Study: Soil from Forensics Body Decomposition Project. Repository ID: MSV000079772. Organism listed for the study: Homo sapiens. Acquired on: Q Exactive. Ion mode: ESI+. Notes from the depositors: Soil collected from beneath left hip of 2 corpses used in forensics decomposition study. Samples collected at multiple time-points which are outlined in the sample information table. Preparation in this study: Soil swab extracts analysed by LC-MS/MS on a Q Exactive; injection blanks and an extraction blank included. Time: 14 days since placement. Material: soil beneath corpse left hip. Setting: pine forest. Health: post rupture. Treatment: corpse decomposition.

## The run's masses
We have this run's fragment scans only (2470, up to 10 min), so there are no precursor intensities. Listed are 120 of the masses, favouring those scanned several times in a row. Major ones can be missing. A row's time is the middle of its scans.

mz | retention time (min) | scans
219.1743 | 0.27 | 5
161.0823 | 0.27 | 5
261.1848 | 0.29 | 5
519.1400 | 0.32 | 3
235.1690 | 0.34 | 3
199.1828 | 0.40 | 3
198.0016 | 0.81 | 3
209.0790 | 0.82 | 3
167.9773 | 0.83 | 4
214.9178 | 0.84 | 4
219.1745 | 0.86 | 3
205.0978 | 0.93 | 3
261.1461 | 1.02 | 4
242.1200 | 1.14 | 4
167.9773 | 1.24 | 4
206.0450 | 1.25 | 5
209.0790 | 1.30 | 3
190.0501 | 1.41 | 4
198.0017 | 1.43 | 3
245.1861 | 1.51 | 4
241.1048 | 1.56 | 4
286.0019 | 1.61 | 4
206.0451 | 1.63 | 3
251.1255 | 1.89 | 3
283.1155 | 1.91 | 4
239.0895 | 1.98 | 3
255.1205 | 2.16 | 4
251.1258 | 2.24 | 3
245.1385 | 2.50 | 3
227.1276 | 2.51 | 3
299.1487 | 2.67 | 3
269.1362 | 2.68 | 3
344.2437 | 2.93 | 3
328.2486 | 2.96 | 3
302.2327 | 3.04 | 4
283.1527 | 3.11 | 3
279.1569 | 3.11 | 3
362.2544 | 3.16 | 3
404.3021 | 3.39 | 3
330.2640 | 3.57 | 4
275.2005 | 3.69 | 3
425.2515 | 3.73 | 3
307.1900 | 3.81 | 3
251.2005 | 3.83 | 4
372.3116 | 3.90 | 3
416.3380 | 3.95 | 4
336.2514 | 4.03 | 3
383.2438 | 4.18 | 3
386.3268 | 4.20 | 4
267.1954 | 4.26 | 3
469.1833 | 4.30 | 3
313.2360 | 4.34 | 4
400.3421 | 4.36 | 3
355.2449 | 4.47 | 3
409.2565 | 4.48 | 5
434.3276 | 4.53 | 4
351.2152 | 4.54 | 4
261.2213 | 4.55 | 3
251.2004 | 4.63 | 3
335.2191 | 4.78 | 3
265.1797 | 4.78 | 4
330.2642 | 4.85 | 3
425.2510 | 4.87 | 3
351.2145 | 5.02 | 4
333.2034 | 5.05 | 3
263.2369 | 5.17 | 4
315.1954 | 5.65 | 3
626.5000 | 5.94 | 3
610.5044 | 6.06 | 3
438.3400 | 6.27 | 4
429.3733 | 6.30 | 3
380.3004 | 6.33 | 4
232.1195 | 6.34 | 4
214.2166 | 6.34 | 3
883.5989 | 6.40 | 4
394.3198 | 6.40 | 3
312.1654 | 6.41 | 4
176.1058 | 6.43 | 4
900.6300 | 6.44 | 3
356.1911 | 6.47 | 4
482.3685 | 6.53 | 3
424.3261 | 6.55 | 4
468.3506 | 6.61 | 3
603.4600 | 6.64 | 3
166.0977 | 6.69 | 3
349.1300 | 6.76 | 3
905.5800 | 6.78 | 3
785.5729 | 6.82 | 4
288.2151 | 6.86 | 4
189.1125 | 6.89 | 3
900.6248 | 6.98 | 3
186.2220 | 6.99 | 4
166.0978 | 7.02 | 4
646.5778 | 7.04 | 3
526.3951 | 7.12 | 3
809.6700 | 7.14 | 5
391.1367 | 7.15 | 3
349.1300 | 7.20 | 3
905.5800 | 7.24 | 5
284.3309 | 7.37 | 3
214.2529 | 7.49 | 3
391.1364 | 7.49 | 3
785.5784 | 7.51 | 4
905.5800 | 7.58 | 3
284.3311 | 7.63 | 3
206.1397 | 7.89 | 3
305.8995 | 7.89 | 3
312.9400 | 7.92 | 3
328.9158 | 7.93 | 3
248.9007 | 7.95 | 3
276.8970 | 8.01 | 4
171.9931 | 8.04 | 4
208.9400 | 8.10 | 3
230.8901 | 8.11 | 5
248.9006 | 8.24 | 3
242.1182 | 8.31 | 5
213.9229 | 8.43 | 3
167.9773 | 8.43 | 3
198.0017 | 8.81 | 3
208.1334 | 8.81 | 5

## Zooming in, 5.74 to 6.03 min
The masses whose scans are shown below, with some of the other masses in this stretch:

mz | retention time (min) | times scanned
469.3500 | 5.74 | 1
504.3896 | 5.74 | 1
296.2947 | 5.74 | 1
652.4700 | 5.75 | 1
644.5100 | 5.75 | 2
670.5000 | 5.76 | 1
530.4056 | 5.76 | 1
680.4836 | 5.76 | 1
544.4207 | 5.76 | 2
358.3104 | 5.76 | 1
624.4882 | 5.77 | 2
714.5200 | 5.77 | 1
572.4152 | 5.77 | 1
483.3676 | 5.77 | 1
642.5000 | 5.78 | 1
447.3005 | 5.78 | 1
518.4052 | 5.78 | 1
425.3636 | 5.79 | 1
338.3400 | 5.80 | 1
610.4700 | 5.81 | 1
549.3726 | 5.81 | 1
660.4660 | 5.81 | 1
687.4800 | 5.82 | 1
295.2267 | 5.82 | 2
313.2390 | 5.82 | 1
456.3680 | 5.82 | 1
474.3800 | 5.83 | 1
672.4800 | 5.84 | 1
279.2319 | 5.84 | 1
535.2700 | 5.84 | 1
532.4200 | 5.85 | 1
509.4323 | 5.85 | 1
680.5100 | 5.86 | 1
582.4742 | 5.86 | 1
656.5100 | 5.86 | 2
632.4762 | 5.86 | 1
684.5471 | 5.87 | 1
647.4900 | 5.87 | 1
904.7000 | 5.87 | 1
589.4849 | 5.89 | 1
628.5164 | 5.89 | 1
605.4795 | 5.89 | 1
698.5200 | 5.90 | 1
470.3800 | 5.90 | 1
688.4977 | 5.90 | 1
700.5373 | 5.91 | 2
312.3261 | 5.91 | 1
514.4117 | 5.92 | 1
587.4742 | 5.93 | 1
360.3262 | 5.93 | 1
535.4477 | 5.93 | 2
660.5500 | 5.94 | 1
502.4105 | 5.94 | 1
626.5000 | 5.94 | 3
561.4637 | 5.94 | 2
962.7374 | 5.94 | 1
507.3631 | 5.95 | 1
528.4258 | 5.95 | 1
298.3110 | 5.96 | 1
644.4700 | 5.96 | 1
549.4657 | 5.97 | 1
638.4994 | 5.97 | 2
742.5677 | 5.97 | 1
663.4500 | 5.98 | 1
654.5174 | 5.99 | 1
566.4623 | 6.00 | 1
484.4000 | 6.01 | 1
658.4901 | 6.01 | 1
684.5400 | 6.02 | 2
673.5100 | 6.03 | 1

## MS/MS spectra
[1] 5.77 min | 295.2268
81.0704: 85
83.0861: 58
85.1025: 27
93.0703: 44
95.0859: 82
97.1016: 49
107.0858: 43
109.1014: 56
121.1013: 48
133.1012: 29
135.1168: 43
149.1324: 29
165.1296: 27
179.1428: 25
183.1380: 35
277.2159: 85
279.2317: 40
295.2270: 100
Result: Composition C18H31O3+; not identified further. Possibly formed in the source. (p = 1.00).
Annotated peaks: 81.0704 C6H9+ | 83.0861 C6H11+ | 93.0703 C7H9+ | 95.0859 C7H11+ | 97.1016 C7H13+ | 107.0858 C8H11+ | 109.1014 C8H13+ | 149.1324 C11H17+ | 179.1428 C12H19O+ | 183.1380 C11H19O2+ | 277.2159 C18H29O2+ | 295.2270 precursor

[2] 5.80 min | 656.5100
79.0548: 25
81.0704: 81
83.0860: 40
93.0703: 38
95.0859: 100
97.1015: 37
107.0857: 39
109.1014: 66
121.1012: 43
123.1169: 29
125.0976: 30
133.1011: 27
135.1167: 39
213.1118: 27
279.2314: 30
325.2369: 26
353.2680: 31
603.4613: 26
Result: Composition C37H70NO8+; not identified further. (p = 0.96). Likely class: Fatty Acyls.
Annotated peaks: 79.0548 C6H7+ | 81.0704 C6H9+ | 83.0860 C6H11+ | 93.0703 C7H9+ | 95.0859 C7H11+ | 97.1015 C7H13+ | 107.0857 C8H11+ | 109.1014 C8H13+ | 123.1169 C9H15+ | 213.1118 C11H17O4+ | 279.2314 C18H31O2+ | 325.2369 C19H33O4+ | 353.2680 C21H37O4+ | 603.4613 C37H63O6+

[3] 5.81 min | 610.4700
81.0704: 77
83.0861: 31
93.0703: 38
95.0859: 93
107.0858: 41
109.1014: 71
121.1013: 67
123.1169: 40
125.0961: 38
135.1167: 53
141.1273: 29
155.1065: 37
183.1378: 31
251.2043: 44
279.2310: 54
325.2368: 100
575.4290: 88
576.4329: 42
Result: Composition C35H64NO7+; not identified further. (p = 0.99). Likely class: Glycerolipids.
Annotated peaks: 81.0704 C6H9+ | 83.0861 C6H11+ | 93.0703 C7H9+ | 95.0859 C7H11+ | 107.0858 C8H11+ | 109.1014 C8H13+ | 123.1169 C9H15+ | 125.0961 C8H13O+ | 141.1273 C9H17O+ | 155.1065 C9H15O2+ | 183.1378 C11H19O2+ | 279.2310 C18H31O2+ | 325.2368 C19H33O4+ | 575.4290 C35H59O6+

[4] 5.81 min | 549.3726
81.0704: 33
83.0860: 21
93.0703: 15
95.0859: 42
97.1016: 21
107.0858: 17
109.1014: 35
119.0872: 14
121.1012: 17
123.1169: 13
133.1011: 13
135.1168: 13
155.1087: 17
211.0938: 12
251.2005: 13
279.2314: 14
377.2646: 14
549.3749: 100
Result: Small ions: 123.1169 C9H15+, 109.1014 C8H13+, 107.0858 C8H11+, 97.1016 C7H13+, 95.0859 C7H11+, 93.0703 C7H9+, 83.0860 C6H11+, 81.0704 C6H9+. Ranked ion formulas (unconfirmed): C27H53N2O9+ 0.14.

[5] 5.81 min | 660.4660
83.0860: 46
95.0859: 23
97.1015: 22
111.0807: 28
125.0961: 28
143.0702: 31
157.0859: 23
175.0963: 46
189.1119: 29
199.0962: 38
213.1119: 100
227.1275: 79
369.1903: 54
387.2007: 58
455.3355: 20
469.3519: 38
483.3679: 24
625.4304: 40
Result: Tentative composition C35H66NO10+.
Annotated peaks: 83.0860 C6H11+ | 95.0859 C7H11+ | 97.1015 C7H13+ | 111.0807 C7H11O+ | 125.0961 C8H13O+ | 143.0702 C7H11O3+ | 157.0859 C8H13O3+ | 175.0963 C8H15O4+ | 189.1119 C9H17O4+ | 199.0962 C10H15O4+ | 213.1119 C11H17O4+ | 227.1275 C12H19O4+ | 387.2007 C19H31O8+ | 455.3355 C26H47O6+ | 469.3519 C27H49O6+ | 483.3679 C28H51O6+ | 625.4304 C35H61O9+

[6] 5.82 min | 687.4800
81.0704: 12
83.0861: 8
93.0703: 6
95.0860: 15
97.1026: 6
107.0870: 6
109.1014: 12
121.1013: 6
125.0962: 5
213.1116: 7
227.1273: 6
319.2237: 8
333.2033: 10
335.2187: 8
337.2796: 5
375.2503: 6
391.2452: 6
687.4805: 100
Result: Tentative composition C39H68NaO8+. (p = 0.69).
Annotated peaks: 81.0704 C6H9+ | 83.0861 C6H11+ | 93.0703 C7H9+ | 95.0860 C7H11+ | 109.1014 C8H13+ | 125.0962 C8H13O+ | 213.1116 C11H17O4+ | 319.2237 C18H32NaO3+ | 333.2033 C18H30NaO4+ | 335.2187 C18H32NaO4+ | 375.2503 C21H36NaO4+ | 391.2452 C21H36NaO5+ | 687.4805 precursor

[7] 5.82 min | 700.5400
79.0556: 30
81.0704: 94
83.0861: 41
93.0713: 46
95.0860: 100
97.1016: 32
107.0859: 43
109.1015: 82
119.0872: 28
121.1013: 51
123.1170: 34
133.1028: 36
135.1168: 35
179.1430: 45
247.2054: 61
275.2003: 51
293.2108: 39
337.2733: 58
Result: Small ions: 123.1170 C9H15+, 109.1015 C8H13+, 107.0859 C8H11+, 97.1016 C7H13+, 95.0860 C7H11+, 83.0861 C6H11+, 81.0704 C6H9+.

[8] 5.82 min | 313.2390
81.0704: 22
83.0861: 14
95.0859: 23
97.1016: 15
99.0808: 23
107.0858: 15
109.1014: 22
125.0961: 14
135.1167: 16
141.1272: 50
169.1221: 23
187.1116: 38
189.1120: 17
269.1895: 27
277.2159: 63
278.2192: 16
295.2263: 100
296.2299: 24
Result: Composition C18H33O4+; not identified further. (p = 1.00).
Annotated peaks: 81.0704 C6H9+ | 83.0861 C6H11+ | 95.0859 C7H11+ | 97.1016 C7H13+ | 99.0808 C6H11O+ | 107.0858 C8H11+ | 109.1014 C8H13+ | 125.0961 C8H13O+ | 141.1272 C9H17O+ | 169.1221 C10H17O2+ | 189.1120 C9H17O4+ | 277.2159 C18H29O2+ | 295.2263 C18H31O3+

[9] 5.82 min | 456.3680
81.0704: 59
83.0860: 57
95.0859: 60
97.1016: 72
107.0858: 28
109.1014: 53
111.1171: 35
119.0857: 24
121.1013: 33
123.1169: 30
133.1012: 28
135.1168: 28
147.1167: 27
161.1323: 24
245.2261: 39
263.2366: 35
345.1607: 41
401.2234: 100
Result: Small ions: 161.1323 C12H17+, 147.1167 C11H15+, 123.1169 C9H15+, 119.0857 C9H11+, 111.1171 C8H15+, 109.1014 C8H13+, 107.0858 C8H11+, 97.1016 C7H13+, 95.0859 C7H11+, 83.0860 C6H11+, 81.0704 C6H9+.

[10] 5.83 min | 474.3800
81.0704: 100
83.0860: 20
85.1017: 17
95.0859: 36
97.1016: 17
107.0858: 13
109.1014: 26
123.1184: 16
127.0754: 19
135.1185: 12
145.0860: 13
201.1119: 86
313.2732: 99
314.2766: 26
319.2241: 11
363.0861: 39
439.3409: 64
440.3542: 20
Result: Tentative composition C26H52NO6+. (p = 0.51).
Annotated peaks: 81.0704 C6H9+ | 83.0860 C6H11+ | 85.1017 C6H13+ | 95.0859 C7H11+ | 97.1016 C7H13+ | 107.0858 C8H11+ | 109.1014 C8H13+ | 127.0754 C7H11O2+ | 145.0860 C7H13O3+ | 201.1119 C10H17O4+ | 313.2732 C19H37O3+ | 439.3409 C26H47O5+

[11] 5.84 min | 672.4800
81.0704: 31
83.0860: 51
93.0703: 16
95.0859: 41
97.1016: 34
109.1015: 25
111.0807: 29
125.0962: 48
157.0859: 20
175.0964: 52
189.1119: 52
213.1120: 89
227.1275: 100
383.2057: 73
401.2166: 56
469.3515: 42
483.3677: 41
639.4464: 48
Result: Small ions: 109.1015 C8H13+, 97.1016 C7H13+, 95.0859 C7H11+, 93.0703 C7H9+, 83.0860 C6H11+, 81.0704 C6H9+. Ranked ion formulas (unconfirmed): C40H66NO7+ 0.13.

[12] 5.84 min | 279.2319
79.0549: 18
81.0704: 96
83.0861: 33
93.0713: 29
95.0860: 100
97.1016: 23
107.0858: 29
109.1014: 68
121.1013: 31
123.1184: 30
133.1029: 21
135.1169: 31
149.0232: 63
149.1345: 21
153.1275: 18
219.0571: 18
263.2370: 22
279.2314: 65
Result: Likely the lipid FA 18:3 (C18H30O2, [M+H]+). (p = 0.80).
Annotated peaks: 79.0549 C6H7+ | 81.0704 C6H9+ | 83.0861 C6H11+ | 95.0860 C7H11+ | 97.1016 C7H13+ | 107.0858 C8H11+ | 109.1014 C8H13+ | 153.1275 C10H17O+ | 279.2314 precursor

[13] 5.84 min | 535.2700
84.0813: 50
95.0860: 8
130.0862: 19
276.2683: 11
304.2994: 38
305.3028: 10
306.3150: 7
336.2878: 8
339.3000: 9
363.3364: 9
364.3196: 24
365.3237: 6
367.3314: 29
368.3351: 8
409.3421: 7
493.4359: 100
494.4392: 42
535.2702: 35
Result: Small ions: 95.0860 C7H11+, 84.0813 C5H10N+.

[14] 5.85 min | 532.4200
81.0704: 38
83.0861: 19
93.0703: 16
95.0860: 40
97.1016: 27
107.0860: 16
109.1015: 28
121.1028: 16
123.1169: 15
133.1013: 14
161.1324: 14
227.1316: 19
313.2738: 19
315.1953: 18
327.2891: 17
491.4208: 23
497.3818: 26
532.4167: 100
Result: Tentative composition C27H59NNaO7+. Another ion of the same compound would help confirm this. (p = 0.85).
Annotated peaks: 81.0704 C6H9+ | 83.0861 C6H11+ | 93.0703 C7H9+ | 95.0860 C7H11+ | 97.1016 C7H13+ | 107.0860 C8H11+ | 109.1015 C8H13+ | 123.1169 C9H15+ | 161.1324 C12H17+ | 532.4167 precursor

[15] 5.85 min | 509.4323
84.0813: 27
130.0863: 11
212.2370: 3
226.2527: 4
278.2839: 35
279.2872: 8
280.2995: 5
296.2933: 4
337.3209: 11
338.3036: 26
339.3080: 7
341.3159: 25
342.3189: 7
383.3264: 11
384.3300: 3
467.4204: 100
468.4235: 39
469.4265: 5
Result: Tentative composition C30H57N2O4+. (p = 0.78).
Annotated peaks: 84.0813 C5H10N+ | 130.0863 C6H12NO2+ | 278.2839 C19H36N+ | 280.2995 C19H38N+ | 337.3209 C21H41N2O+ | 341.3159 C20H41N2O2+ | 383.3264 C22H43N2O3+ | 467.4204 C28H55N2O3+

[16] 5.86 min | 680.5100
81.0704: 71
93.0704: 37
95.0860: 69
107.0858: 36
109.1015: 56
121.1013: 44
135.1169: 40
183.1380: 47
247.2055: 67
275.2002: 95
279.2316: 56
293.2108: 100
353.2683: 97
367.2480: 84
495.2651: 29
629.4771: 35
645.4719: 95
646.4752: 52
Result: Tentative composition C39H70NO8+. (p = 0.53).
Annotated peaks: 81.0704 C6H9+ | 93.0704 C7H9+ | 95.0860 C7H11+ | 107.0858 C8H11+ | 109.1015 C8H13+ | 183.1380 C11H19O2+ | 247.2055 C17H27O+ | 275.2002 C18H27O2+ | 279.2316 C18H31O2+ | 293.2108 C18H29O3+ | 353.2683 C21H37O4+ | 367.2480 C21H35O5+ | 645.4719 C39H65O7+

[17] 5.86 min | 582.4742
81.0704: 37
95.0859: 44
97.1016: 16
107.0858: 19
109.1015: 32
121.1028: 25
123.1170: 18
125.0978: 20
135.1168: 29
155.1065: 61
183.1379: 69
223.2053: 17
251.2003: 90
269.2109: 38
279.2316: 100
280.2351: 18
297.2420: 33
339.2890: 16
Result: Ranked ion formulas (unconfirmed): C34H64NO6+ 0.64. Top candidate: [M+NH4]+ of C34H60O6. If C34H64NO6+: assigned ions: 339.2890 C21H39O3+, 297.2420 C18H33O3+, 279.2316 C18H31O2+, 269.2109 C16H29O3+, 251.2003 C16H27O2+, 223.2053 C15H27O+, 183.1379 C11H19O2+, 155.1065 C9H15O2+, 123.1170 C9H15+, 109.1015 C8H13+, 107.0858 C8H11+, 97.1016 C7H13+, 95.0859 C7H11+, 81.0704 C6H9+.

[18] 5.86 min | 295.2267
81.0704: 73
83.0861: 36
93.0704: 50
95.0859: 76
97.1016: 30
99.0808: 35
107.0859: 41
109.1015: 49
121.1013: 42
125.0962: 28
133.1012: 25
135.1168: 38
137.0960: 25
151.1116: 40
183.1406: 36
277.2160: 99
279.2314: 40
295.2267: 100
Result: Composition C18H31O3+; not identified further. (p = 1.00).
Annotated peaks: 81.0704 C6H9+ | 83.0861 C6H11+ | 93.0704 C7H9+ | 95.0859 C7H11+ | 97.1016 C7H13+ | 99.0808 C6H11O+ | 107.0859 C8H11+ | 109.1015 C8H13+ | 125.0962 C8H13O+ | 137.0960 C9H13O+ | 151.1116 C10H15O+ | 277.2160 C18H29O2+ | 295.2267 precursor

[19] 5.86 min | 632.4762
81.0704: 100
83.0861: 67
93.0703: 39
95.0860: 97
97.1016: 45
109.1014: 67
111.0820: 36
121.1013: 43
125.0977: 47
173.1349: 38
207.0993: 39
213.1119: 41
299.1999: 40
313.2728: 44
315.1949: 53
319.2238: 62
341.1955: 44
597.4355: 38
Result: Small ions: 109.1014 C8H13+, 97.1016 C7H13+, 95.0860 C7H11+, 93.0703 C7H9+, 83.0861 C6H11+, 81.0704 C6H9+.

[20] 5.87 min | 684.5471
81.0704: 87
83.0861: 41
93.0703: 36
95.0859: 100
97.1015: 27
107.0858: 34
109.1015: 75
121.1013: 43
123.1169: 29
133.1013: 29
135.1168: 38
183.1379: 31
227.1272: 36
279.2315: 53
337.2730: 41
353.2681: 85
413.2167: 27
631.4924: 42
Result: Likely formula C39H70O8 ([M+NH4]+, ion C39H74NO8+). (p = 0.92).
Annotated peaks: 81.0704 C6H9+ | 83.0861 C6H11+ | 93.0703 C7H9+ | 95.0859 C7H11+ | 97.1015 C7H13+ | 107.0858 C8H11+ | 109.1015 C8H13+ | 123.1169 C9H15+ | 183.1379 C11H19O2+ | 227.1272 C12H19O4+ | 279.2315 C18H31O2+ | 337.2730 C21H37O3+ | 353.2681 C21H37O4+ | 631.4924 C39H67O6+

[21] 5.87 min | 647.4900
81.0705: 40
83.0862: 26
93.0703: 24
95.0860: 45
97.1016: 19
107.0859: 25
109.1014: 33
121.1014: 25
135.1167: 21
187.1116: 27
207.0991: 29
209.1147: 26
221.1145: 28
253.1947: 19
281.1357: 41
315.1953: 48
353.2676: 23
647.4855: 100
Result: Small ions: 109.1014 C8H13+, 107.0859 C8H11+, 97.1016 C7H13+, 95.0860 C7H11+, 93.0703 C7H9+, 83.0862 C6H11+, 81.0705 C6H9+. Ranked ion formulas (unconfirmed): C37H68NaO7+ 0.10.

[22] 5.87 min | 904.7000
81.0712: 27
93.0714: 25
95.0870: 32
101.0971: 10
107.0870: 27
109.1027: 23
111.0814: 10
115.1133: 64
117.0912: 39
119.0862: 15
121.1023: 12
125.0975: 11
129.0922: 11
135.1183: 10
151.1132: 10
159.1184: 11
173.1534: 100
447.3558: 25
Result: Small ions: 129.0922 C7H13O2+, 119.0862 C9H11+, 111.0814 C7H11O+, 101.0971 C6H13O+.

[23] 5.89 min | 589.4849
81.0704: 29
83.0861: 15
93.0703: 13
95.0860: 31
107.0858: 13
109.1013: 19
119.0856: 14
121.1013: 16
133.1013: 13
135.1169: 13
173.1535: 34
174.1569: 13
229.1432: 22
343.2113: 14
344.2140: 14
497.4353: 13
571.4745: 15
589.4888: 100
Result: Mass differences fit H2O to 571.4745. Ranked ion formulas (unconfirmed): C37H65O5+ 0.80. Top candidate: [M+H]+ of C37H64O5. If C37H65O5+: fragments: 571.4745 C37H63O4+, 497.4353 C34H57O2+, 229.1432 C12H21O4+, 173.1535 C10H21O2+, 119.0856 C9H11+, 109.1013 C8H13+, 107.0858 C8H11+, 95.0860 C7H11+, 93.0703 C7H9+, 83.0861 C6H11+, 81.0704 C6H9+.

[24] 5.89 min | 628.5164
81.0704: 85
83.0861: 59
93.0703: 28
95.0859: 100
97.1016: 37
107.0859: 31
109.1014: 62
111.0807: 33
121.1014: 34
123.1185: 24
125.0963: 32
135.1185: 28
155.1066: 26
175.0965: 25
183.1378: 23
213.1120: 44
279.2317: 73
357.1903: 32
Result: Tentative composition C36H70NO7+. Another ion of the same compound would help confirm this. (p = 0.88).
Annotated peaks: 81.0704 C6H9+ | 83.0861 C6H11+ | 93.0703 C7H9+ | 95.0859 C7H11+ | 97.1016 C7H13+ | 107.0859 C8H11+ | 109.1014 C8H13+ | 111.0807 C7H11O+ | 125.0963 C8H13O+ | 155.1066 C9H15O2+ | 175.0965 C8H15O4+ | 183.1378 C11H19O2+ | 213.1120 C11H17O4+ | 279.2317 C18H31O2+

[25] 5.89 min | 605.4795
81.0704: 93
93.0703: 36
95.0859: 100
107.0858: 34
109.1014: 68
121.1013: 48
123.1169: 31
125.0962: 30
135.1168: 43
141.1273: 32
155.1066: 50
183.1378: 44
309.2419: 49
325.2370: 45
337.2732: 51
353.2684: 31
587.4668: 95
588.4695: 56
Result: Formula only (level 4): C37H64O6, [M+H]+.
Annotated peaks: 81.0704 C6H9+ | 93.0703 C7H9+ | 95.0859 C7H11+ | 107.0858 C8H11+ | 109.1014 C8H13+ | 123.1169 C9H15+ | 125.0962 C8H13O+ | 141.1273 C9H17O+ | 155.1066 C9H15O2+ | 183.1378 C11H19O2+ | 309.2419 C19H33O3+ | 325.2370 C19H33O4+ | 337.2732 C21H37O3+ | 353.2684 C21H37O4+ | 587.4668 C37H63O5+

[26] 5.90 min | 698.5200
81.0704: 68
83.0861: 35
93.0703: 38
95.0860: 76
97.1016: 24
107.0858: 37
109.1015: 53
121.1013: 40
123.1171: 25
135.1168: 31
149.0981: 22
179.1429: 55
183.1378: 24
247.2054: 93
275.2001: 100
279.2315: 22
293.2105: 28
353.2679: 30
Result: Tentative composition C39H72NO9+. (p = 0.53).
Annotated peaks: 81.0704 C6H9+ | 83.0861 C6H11+ | 93.0703 C7H9+ | 95.0860 C7H11+ | 97.1016 C7H13+ | 107.0858 C8H11+ | 109.1015 C8H13+ | 123.1171 C9H15+ | 179.1429 C12H19O+ | 183.1378 C11H19O2+ | 247.2054 C17H27O+ | 275.2001 C18H27O2+ | 279.2315 C18H31O2+ | 293.2105 C18H29O3+ | 353.2679 C21H37O4+

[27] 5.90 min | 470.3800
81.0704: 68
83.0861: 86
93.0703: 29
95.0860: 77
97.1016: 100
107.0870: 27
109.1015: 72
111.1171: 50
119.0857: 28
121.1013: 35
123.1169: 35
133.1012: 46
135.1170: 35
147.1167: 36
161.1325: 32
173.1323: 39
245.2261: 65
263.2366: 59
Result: Small ions: 173.1323 C13H17+, 161.1325 C12H17+, 147.1167 C11H15+, 123.1169 C9H15+, 119.0857 C9H11+, 111.1171 C8H15+, 109.1015 C8H13+, 97.1016 C7H13+, 95.0860 C7H11+, 93.0703 C7H9+, 83.0861 C6H11+, 81.0704 C6H9+.

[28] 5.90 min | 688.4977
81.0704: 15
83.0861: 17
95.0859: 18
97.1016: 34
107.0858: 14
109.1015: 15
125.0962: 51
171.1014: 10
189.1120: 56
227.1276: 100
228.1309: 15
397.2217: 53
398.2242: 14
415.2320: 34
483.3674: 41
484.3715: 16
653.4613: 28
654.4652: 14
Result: Tentative composition C37H70NO10+.
Annotated peaks: 81.0704 C6H9+ | 83.0861 C6H11+ | 95.0859 C7H11+ | 97.1016 C7H13+ | 107.0858 C8H11+ | 109.1015 C8H13+ | 125.0962 C8H13O+ | 171.1014 C9H15O3+ | 189.1120 C9H17O4+ | 227.1276 C12H19O4+ | 415.2320 C21H35O8+ | 483.3674 C28H51O6+ | 653.4613 C37H65O9+

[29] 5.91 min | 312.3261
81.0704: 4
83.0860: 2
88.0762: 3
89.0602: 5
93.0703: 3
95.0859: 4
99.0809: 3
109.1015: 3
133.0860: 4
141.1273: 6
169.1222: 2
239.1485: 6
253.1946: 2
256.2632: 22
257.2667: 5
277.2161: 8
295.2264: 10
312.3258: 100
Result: Tentative composition C20H42NO+. (p = 0.79).
Annotated peaks: 81.0704 C6H9+ | 83.0860 C6H11+ | 88.0762 C4H10NO+ | 93.0703 C7H9+ | 95.0859 C7H11+ | 99.0809 C6H11O+ | 109.1015 C8H13+ | 141.1273 C9H17O+ | 256.2632 C16H34NO+ | 312.3258 precursor
Ranked candidates for C20H41NO [M+H]+: Palmitamide, N-isobutyl-, CCCCCCCCCCCCCCCC(=O)NCC(C)C (0.06) | N-tert-butylhexadecanamide, CCCCCCCCCCCCCCCC(=O)NC(C)(C)C (0.04) | N-butylhexadecanamide, CCCCCCCCCCCCCCCC(=O)NCCCC (0.03) | none of these (0.87)

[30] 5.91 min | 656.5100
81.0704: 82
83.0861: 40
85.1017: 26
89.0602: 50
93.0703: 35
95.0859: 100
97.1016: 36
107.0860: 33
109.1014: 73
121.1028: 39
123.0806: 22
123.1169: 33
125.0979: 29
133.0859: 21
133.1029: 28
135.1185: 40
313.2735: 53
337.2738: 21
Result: Likely formula C37H66O8 ([M+NH4]+, ion C37H70NO8+). (p = 0.85). Likely class: Fatty Acyls.
Annotated peaks: 81.0704 C6H9+ | 83.0861 C6H11+ | 85.1017 C6H13+ | 93.0703 C7H9+ | 95.0859 C7H11+ | 97.1016 C7H13+ | 107.0860 C8H11+ | 109.1014 C8H13+ | 123.0806 C8H11O+ | 123.1169 C9H15+ | 313.2735 C19H37O3+ | 337.2738 C21H37O3+

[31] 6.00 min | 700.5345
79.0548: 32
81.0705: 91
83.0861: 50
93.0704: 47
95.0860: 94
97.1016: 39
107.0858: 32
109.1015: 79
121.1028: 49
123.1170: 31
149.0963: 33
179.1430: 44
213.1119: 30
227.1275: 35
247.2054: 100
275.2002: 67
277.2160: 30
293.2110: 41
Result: Ranked ion formulas (unconfirmed): C39H74NO9+ 0.56. Top candidate: [M+H]+ of C39H73NO9. If C39H74NO9+: fragment formulas: 293.2110 C18H29O3+, 277.2160 C18H29O2+, 275.2002 C18H27O2+, 247.2054 C17H27O+, 227.1275 C12H19O4+, 213.1119 C11H17O4+, 179.1430 C12H19O+, 149.0963 C10H13O+, 123.1170 C9H15+, 109.1015 C8H13+, 107.0858 C8H11+, 97.1016 C7H13+, 95.0860 C7H11+, 93.0704 C7H9+, 83.0861 C6H11+, 81.0705 C6H9+, 79.0548 C6H7+.

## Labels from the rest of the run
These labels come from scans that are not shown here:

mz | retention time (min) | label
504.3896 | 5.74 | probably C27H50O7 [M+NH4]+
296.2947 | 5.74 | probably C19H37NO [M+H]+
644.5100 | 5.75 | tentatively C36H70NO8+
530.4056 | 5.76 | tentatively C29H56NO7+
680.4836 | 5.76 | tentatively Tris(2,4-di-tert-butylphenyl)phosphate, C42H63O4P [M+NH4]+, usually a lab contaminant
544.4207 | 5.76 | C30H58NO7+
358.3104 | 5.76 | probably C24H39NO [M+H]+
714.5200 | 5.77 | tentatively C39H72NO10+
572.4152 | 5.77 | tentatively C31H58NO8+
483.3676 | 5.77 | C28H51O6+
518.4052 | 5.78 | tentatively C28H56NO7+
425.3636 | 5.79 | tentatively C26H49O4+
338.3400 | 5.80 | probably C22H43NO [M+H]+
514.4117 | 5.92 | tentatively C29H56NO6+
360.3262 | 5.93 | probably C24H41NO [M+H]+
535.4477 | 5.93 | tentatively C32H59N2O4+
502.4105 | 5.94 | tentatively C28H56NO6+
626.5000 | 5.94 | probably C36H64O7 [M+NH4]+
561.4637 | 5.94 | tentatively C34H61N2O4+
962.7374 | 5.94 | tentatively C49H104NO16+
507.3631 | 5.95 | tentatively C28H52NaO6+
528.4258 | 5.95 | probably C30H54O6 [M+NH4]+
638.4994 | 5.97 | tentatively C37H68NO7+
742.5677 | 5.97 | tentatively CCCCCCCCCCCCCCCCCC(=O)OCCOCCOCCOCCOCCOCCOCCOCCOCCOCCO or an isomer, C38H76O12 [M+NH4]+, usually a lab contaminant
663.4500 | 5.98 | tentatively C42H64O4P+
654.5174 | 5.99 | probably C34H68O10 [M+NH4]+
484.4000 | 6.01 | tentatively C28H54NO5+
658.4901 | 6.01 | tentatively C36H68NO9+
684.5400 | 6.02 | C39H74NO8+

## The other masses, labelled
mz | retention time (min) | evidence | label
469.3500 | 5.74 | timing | probably [M+H-H2O]+ of the molecule that gives 504.3896 (C27H50O7)
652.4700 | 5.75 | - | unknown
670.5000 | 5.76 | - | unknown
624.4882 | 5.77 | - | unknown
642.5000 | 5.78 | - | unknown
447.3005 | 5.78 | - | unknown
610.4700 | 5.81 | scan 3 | C35H64NO7+
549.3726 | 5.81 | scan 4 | unknown
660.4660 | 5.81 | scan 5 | tentatively C35H66NO10+
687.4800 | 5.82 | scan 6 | tentatively C39H68NaO8+
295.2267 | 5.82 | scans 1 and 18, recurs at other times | C18H31O3+ (perhaps background, or a peak's tail)
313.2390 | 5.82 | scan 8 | C18H33O4+
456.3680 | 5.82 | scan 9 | unknown
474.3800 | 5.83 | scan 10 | tentatively C26H52NO6+
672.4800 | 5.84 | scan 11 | unknown
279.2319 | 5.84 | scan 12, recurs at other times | likely FA 18:3, C18H30O2 [M+H]+ (perhaps background, or a peak's tail)
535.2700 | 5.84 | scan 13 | unknown
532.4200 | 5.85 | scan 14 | tentatively C27H59NNaO7+
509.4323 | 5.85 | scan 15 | tentatively C30H57N2O4+
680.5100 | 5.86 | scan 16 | tentatively C39H70NO8+
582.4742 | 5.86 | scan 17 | unknown
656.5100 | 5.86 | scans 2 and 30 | probably C37H66O8 [M+NH4]+
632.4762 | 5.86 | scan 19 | unknown
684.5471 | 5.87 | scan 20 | probably C39H70O8 [M+NH4]+
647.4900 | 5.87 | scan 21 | unknown
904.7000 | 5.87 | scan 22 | unknown
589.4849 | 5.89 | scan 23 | unknown
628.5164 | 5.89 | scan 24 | tentatively C36H70NO7+
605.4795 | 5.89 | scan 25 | probably C37H64O6 [M+H]+
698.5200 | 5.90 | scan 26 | tentatively C39H72NO9+
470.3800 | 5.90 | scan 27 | unknown
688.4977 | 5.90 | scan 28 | tentatively C37H70NO10+
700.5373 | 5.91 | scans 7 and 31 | unknown
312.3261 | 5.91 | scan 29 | tentatively C20H42NO+
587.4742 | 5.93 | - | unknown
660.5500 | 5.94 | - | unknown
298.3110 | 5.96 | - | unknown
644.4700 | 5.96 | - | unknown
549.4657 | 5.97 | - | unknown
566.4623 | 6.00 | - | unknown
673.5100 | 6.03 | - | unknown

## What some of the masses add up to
- At 5.74 min, 2 masses probably come from one molecule, C27H50O7: 504.3896 [M+NH4]+ and 469.3500 [M+H-H2O]+.